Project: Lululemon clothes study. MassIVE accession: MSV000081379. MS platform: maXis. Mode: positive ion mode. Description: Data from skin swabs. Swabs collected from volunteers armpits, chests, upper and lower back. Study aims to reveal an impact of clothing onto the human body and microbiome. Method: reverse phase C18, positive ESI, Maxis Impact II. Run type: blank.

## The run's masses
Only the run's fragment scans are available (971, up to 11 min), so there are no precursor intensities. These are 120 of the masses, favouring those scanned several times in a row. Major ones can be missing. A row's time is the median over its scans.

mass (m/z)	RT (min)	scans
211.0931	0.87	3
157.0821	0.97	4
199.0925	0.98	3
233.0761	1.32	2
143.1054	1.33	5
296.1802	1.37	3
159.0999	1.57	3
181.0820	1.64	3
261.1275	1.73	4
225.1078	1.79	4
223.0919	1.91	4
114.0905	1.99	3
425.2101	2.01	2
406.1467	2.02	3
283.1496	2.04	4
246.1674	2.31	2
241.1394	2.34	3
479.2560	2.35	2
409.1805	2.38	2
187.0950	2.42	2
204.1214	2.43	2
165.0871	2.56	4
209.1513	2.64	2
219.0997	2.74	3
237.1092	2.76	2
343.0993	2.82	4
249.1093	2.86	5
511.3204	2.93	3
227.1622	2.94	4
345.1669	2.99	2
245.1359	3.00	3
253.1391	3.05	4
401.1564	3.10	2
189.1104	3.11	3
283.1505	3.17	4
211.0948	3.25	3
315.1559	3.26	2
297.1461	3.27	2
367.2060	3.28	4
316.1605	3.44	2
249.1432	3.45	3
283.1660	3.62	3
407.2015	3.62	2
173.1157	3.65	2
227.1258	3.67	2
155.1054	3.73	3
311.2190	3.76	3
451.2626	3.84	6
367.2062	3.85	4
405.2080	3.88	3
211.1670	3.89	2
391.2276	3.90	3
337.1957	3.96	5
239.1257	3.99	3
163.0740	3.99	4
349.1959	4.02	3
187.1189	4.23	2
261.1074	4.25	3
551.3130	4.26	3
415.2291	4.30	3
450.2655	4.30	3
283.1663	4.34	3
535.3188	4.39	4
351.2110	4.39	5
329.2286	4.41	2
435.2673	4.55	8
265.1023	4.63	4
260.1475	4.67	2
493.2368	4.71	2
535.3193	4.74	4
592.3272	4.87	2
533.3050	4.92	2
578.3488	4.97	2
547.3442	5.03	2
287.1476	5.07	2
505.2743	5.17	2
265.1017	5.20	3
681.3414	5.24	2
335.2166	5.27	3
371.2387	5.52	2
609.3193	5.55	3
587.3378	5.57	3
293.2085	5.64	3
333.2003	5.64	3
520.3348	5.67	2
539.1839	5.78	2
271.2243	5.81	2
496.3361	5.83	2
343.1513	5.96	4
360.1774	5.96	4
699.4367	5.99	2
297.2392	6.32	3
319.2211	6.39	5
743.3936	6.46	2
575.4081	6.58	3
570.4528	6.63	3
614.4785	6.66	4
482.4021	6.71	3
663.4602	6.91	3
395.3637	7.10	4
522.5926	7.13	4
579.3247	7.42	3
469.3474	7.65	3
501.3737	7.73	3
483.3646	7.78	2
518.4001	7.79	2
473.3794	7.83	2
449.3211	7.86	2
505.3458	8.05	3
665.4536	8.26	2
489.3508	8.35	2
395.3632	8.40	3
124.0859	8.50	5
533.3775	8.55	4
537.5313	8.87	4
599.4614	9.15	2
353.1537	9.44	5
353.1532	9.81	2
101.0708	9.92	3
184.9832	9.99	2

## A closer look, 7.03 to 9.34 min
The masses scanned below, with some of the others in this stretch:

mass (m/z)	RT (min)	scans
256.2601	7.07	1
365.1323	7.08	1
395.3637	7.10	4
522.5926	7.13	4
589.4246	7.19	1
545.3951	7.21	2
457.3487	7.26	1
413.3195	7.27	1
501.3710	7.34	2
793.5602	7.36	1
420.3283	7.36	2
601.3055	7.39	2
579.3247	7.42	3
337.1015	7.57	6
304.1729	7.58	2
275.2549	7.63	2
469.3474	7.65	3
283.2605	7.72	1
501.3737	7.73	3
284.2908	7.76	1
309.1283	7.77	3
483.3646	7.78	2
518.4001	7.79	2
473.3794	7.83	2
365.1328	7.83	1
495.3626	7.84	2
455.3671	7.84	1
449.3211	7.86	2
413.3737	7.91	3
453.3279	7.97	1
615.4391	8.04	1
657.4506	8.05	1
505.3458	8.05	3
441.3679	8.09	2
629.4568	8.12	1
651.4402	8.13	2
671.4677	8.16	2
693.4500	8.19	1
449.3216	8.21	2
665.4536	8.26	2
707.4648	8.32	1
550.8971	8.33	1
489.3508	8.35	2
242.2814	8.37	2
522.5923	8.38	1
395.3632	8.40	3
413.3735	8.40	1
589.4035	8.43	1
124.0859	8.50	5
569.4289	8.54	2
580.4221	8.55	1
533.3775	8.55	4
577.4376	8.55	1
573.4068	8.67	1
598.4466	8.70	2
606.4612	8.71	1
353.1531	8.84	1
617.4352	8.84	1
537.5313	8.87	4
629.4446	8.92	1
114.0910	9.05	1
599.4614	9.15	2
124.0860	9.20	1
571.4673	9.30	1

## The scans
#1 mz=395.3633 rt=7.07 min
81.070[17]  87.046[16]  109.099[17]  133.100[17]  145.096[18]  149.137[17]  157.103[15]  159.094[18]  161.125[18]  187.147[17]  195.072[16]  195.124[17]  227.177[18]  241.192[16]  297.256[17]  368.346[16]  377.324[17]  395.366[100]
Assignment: Tentative composition C29H47+. This scan alone may not settle the call. Much of the strong signal is not assigned to this ion.

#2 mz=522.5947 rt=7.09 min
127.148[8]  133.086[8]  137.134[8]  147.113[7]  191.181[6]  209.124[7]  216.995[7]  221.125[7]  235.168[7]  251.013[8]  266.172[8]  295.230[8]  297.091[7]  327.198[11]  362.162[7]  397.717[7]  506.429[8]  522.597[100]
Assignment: Tentative composition C36H76N+. This scan alone may not settle the call.

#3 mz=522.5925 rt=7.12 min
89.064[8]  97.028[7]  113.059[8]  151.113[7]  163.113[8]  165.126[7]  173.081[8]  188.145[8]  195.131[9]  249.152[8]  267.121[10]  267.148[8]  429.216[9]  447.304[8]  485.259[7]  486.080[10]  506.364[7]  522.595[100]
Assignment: Tentative composition C36H76N+. This scan alone may not settle the call.

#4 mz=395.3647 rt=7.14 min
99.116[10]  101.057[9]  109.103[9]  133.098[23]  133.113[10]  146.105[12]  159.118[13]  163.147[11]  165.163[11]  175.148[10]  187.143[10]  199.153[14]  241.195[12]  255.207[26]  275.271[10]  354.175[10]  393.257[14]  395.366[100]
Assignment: Tentative composition C29H47+. This scan alone may not settle the call.

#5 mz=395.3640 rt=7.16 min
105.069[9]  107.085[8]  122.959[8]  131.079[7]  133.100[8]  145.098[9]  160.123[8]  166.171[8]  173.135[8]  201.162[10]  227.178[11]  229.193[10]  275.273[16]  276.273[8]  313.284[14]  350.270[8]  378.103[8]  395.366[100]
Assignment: Tentative composition C29H47+. This scan alone may not settle the call.

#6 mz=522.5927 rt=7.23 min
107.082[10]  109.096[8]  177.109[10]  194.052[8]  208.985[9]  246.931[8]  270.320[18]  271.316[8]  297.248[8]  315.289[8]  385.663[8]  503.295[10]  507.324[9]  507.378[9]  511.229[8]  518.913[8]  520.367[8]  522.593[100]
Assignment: Tentative composition C36H76N+. This scan alone may not settle the call.

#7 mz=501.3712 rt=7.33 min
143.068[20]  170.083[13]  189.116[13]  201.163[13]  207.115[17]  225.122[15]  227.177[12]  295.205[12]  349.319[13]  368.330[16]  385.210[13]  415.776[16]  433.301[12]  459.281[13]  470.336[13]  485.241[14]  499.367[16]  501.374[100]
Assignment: Tentative composition C26H54NaO7+. This ion alone may not settle the call.

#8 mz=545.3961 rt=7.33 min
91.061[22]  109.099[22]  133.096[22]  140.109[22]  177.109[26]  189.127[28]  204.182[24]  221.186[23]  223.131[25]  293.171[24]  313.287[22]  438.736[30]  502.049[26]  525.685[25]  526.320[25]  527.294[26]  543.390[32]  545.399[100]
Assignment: Tentative composition C28H58NaO8+. This ion alone may not settle the call. Much of the strong signal is not assigned to this ion.

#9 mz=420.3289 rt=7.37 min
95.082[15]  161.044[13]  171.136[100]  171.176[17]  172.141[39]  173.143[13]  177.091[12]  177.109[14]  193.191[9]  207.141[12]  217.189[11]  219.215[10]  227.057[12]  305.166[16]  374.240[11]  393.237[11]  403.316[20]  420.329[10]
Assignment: Tentative composition C22H46NO6+. This scan alone may not settle the call. Much of the strong signal is not assigned to this ion.

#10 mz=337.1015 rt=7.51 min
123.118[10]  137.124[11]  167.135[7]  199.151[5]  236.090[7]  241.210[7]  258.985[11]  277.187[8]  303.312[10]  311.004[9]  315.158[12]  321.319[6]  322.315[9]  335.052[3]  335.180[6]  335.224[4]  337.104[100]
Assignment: Tentative composition C18H18NaO5+. This ion alone may not settle the call.

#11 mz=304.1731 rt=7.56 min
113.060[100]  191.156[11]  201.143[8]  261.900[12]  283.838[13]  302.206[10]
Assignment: [M+NH4]+ of C14H22O6; best candidate, uncertain: C=C(C)C(=O)OCCOCCOCCOC(=O)C(=C)C. Confidence 0.57.
Annotated peaks:
113.060 C6H9O2+

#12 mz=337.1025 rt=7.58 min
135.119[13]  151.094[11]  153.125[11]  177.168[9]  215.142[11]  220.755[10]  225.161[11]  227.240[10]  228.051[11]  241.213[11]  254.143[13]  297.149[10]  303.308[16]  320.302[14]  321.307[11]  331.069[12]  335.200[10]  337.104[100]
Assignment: Tentative composition C18H18NaO5+. This ion alone may not settle the call. Much of the strong signal is not assigned to this ion.

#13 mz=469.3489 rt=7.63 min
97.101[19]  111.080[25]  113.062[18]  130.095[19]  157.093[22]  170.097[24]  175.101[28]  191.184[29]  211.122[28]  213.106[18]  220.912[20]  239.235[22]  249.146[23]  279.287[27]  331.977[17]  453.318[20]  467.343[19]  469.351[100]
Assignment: Fragments with one fitting formula: 113.062 C6H9O2+, 97.101 C7H13+.

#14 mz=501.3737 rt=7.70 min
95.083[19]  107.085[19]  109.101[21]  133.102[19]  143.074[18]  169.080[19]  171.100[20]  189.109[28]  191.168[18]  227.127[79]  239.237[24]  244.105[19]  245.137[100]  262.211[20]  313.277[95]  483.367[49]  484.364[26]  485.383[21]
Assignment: Tentative composition C28H53O7+. This ion alone may not settle the call.

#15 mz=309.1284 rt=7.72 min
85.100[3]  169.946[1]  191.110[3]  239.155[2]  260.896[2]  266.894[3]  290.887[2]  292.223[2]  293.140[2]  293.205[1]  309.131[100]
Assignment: Tentative composition C14H22NaO6+. This ion alone may not settle the call.

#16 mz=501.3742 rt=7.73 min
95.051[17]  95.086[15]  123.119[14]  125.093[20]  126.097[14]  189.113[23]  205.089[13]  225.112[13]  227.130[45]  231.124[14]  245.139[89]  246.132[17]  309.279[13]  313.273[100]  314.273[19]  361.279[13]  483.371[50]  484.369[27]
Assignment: Tentative composition C28H53O7+. This ion alone may not settle the call. Confidence 0.84.
Annotated peaks:
95.086 C7H11+
189.113 C9H17O4+
225.112 C12H17O4+
227.130 C12H19O4+
231.124 C11H19O5+
245.139 C12H21O5+
309.279 C20H37O2+
313.273 C19H37O3+
483.371 C28H51O6+

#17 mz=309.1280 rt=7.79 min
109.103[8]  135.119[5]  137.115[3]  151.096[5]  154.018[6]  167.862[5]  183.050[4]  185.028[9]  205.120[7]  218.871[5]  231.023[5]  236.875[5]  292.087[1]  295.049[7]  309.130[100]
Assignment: Tentative composition C14H22NaO6+. This ion alone may not settle the call.

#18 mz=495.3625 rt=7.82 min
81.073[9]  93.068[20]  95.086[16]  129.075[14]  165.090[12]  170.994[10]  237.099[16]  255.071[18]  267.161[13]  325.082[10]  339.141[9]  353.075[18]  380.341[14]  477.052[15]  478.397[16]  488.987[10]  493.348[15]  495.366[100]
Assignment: The ion is C27H52NaO6+. This ion alone may not settle the call.

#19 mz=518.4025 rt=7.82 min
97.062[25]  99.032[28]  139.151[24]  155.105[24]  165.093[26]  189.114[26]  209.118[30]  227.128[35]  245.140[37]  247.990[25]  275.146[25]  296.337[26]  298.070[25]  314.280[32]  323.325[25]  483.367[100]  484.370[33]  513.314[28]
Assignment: The ion is C28H56NO7+. This scan alone may not settle the call.

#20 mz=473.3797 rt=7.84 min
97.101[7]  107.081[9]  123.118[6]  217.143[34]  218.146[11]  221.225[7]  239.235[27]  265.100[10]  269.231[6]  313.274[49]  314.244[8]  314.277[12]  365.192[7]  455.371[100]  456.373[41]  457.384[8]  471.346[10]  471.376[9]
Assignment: Tentative composition C27H53O6+.
Annotated peaks:
97.101 C7H13+
123.118 C9H15+
217.143 C11H21O4+
221.225 C16H29+
239.235 C16H31O+
313.274 C19H37O3+
455.371 C27H51O5+

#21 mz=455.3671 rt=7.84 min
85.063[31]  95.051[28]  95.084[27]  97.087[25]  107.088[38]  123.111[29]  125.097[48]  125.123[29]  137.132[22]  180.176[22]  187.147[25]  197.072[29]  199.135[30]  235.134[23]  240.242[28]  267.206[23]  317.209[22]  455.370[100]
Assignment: Tentative composition C27H51O5+. This ion alone may not settle the call. Much of the strong signal is not assigned to this ion.

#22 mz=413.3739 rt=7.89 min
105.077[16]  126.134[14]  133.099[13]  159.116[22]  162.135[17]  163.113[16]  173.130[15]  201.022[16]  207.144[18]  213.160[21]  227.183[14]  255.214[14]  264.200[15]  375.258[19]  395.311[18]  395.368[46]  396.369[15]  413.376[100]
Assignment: Tentative composition C29H49O+. This scan alone may not settle the call. Much of the strong signal is not assigned to this ion.

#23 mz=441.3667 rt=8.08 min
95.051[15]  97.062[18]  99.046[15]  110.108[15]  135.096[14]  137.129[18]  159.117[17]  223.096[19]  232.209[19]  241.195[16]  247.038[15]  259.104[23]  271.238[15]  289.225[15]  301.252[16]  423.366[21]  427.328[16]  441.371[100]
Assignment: Tentative composition C30H49O2+. This scan alone may not settle the call.

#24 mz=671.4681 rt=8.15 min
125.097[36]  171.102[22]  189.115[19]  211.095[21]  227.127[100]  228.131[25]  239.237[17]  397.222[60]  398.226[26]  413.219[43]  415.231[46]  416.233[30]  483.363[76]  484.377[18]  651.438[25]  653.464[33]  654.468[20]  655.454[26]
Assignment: Tentative composition C37H67O10+.
Annotated peaks:
125.097 C8H13O+
171.102 C9H15O3+
211.095 C11H15O4+
227.127 C12H19O4+
239.237 C16H31O+
397.222 C21H33O7+
413.219 C21H33O8+
415.231 C21H35O8+
483.363 C28H51O6+
653.464 C37H65O9+

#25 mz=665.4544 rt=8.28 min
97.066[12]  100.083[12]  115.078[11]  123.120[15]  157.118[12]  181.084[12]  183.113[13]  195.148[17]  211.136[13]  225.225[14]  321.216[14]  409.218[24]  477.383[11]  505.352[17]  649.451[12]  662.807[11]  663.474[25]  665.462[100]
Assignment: Tentative composition C36H66NaO9+. This ion alone may not settle the call.

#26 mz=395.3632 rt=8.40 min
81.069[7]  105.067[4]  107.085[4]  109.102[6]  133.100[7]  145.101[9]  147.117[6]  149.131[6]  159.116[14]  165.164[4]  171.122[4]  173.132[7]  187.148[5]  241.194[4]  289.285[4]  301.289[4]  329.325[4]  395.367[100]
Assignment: Tentative composition C29H47+. This scan alone may not settle the call. Confidence 0.74.
Structure candidates for C29H46 [M+H]+, most likely first:
CCC(C=CC(C)C1CCC2C3CC=C4CC=CCC4(C)C3CCC12C)C(C)C (8%)
CCC(C=CC(C)C1CCC2C3C=CC45CC4CCC5(C)C3CCC12C)C(C)C (6%)
CCC(C=CC(C)C1CCC2C3CC=C4C=CCCC4(C)C3CCC12C)C(C)C (5%)
other (81%)
Annotated peaks:
81.069 C6H9+
107.085 C8H11+
109.102 C8H13+
133.100 C10H13+
145.101 C11H13+
147.117 C11H15+
149.131 C11H17+
159.116 C12H15+
165.164 C12H21+
173.132 C13H17+
187.148 C14H19+
241.194 C18H25+
301.289 C22H37+
395.367 C29H47+ precursor

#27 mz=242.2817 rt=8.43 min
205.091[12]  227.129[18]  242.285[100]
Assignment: Tentative composition C16H36N+. This scan alone may not settle the call.

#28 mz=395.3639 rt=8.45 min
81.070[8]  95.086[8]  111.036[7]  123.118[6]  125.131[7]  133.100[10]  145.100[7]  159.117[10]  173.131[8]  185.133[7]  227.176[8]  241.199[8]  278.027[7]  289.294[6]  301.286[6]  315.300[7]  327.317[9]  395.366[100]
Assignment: Tentative composition C29H47+. This scan alone may not settle the call.

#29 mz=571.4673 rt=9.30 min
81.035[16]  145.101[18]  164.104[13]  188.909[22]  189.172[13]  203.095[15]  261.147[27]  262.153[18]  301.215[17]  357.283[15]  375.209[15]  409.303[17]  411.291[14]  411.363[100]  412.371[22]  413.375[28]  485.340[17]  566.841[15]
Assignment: Fragments with one fitting formula: 81.035 C5H5O+.

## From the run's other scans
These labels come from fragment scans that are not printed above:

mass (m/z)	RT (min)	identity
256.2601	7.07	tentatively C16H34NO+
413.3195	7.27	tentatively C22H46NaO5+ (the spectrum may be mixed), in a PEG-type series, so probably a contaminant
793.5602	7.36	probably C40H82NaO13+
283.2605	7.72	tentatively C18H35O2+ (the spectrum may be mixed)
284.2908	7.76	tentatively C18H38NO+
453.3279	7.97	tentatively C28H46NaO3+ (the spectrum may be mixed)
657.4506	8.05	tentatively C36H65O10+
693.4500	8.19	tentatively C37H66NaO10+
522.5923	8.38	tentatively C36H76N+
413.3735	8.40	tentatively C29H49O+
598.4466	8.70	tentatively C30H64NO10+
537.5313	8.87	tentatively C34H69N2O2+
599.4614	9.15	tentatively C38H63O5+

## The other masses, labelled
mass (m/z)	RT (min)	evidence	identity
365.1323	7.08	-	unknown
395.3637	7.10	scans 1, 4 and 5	tentatively C29H47+ (the spectrum may be mixed)
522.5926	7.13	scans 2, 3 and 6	tentatively C36H76N+
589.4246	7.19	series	probably an ethoxylated polymer, in a series with steps of C2H4O
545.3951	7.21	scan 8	tentatively C28H58NaO8+ (the spectrum may be mixed), in a PEG-type series, so probably a contaminant
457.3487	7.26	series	probably an ethoxylated polymer, in a series with steps of C2H4O
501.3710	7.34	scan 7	tentatively C26H54NaO7+, in a PEG-type series, so probably a contaminant
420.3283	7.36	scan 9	tentatively C22H46NO6+ (the spectrum may be mixed)
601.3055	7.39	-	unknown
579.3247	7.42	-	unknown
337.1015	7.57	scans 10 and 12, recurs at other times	tentatively C18H18NaO5+ (perhaps background, or a peak's tail)
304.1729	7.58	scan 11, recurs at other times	tentatively C=C(C)C(=O)OCCOCCOCCOC(=O)C(=C)C, C14H22O6 [M+NH4]+, usually a lab contaminant (perhaps background, or a peak's tail)
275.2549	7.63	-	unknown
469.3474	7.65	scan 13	unknown
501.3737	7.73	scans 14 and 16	tentatively C28H53O7+
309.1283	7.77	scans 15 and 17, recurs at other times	tentatively C14H22NaO6+ (perhaps background, or a peak's tail)
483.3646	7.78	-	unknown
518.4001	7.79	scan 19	probably C28H56NO7+
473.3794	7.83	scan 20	tentatively C27H53O6+
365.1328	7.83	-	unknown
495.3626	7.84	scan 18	probably C27H52NaO6+
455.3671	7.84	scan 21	tentatively C27H51O5+ (the spectrum may be mixed)
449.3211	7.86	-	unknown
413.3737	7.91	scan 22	tentatively C29H49O+ (the spectrum may be mixed)
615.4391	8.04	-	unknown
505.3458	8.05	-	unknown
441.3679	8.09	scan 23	tentatively C30H49O2+
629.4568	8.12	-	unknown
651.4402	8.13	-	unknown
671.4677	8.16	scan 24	tentatively C37H67O10+
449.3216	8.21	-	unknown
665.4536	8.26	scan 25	tentatively C36H66NaO9+
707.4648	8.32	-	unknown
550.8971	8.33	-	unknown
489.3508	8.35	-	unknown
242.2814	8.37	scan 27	tentatively C16H36N+
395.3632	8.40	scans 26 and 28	tentatively C29H47+
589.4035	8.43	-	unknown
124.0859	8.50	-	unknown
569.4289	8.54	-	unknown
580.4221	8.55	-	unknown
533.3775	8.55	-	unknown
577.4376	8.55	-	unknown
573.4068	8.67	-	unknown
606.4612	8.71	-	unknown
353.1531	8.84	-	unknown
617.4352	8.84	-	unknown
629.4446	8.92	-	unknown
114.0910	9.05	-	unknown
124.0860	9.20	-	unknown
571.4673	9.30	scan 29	unknown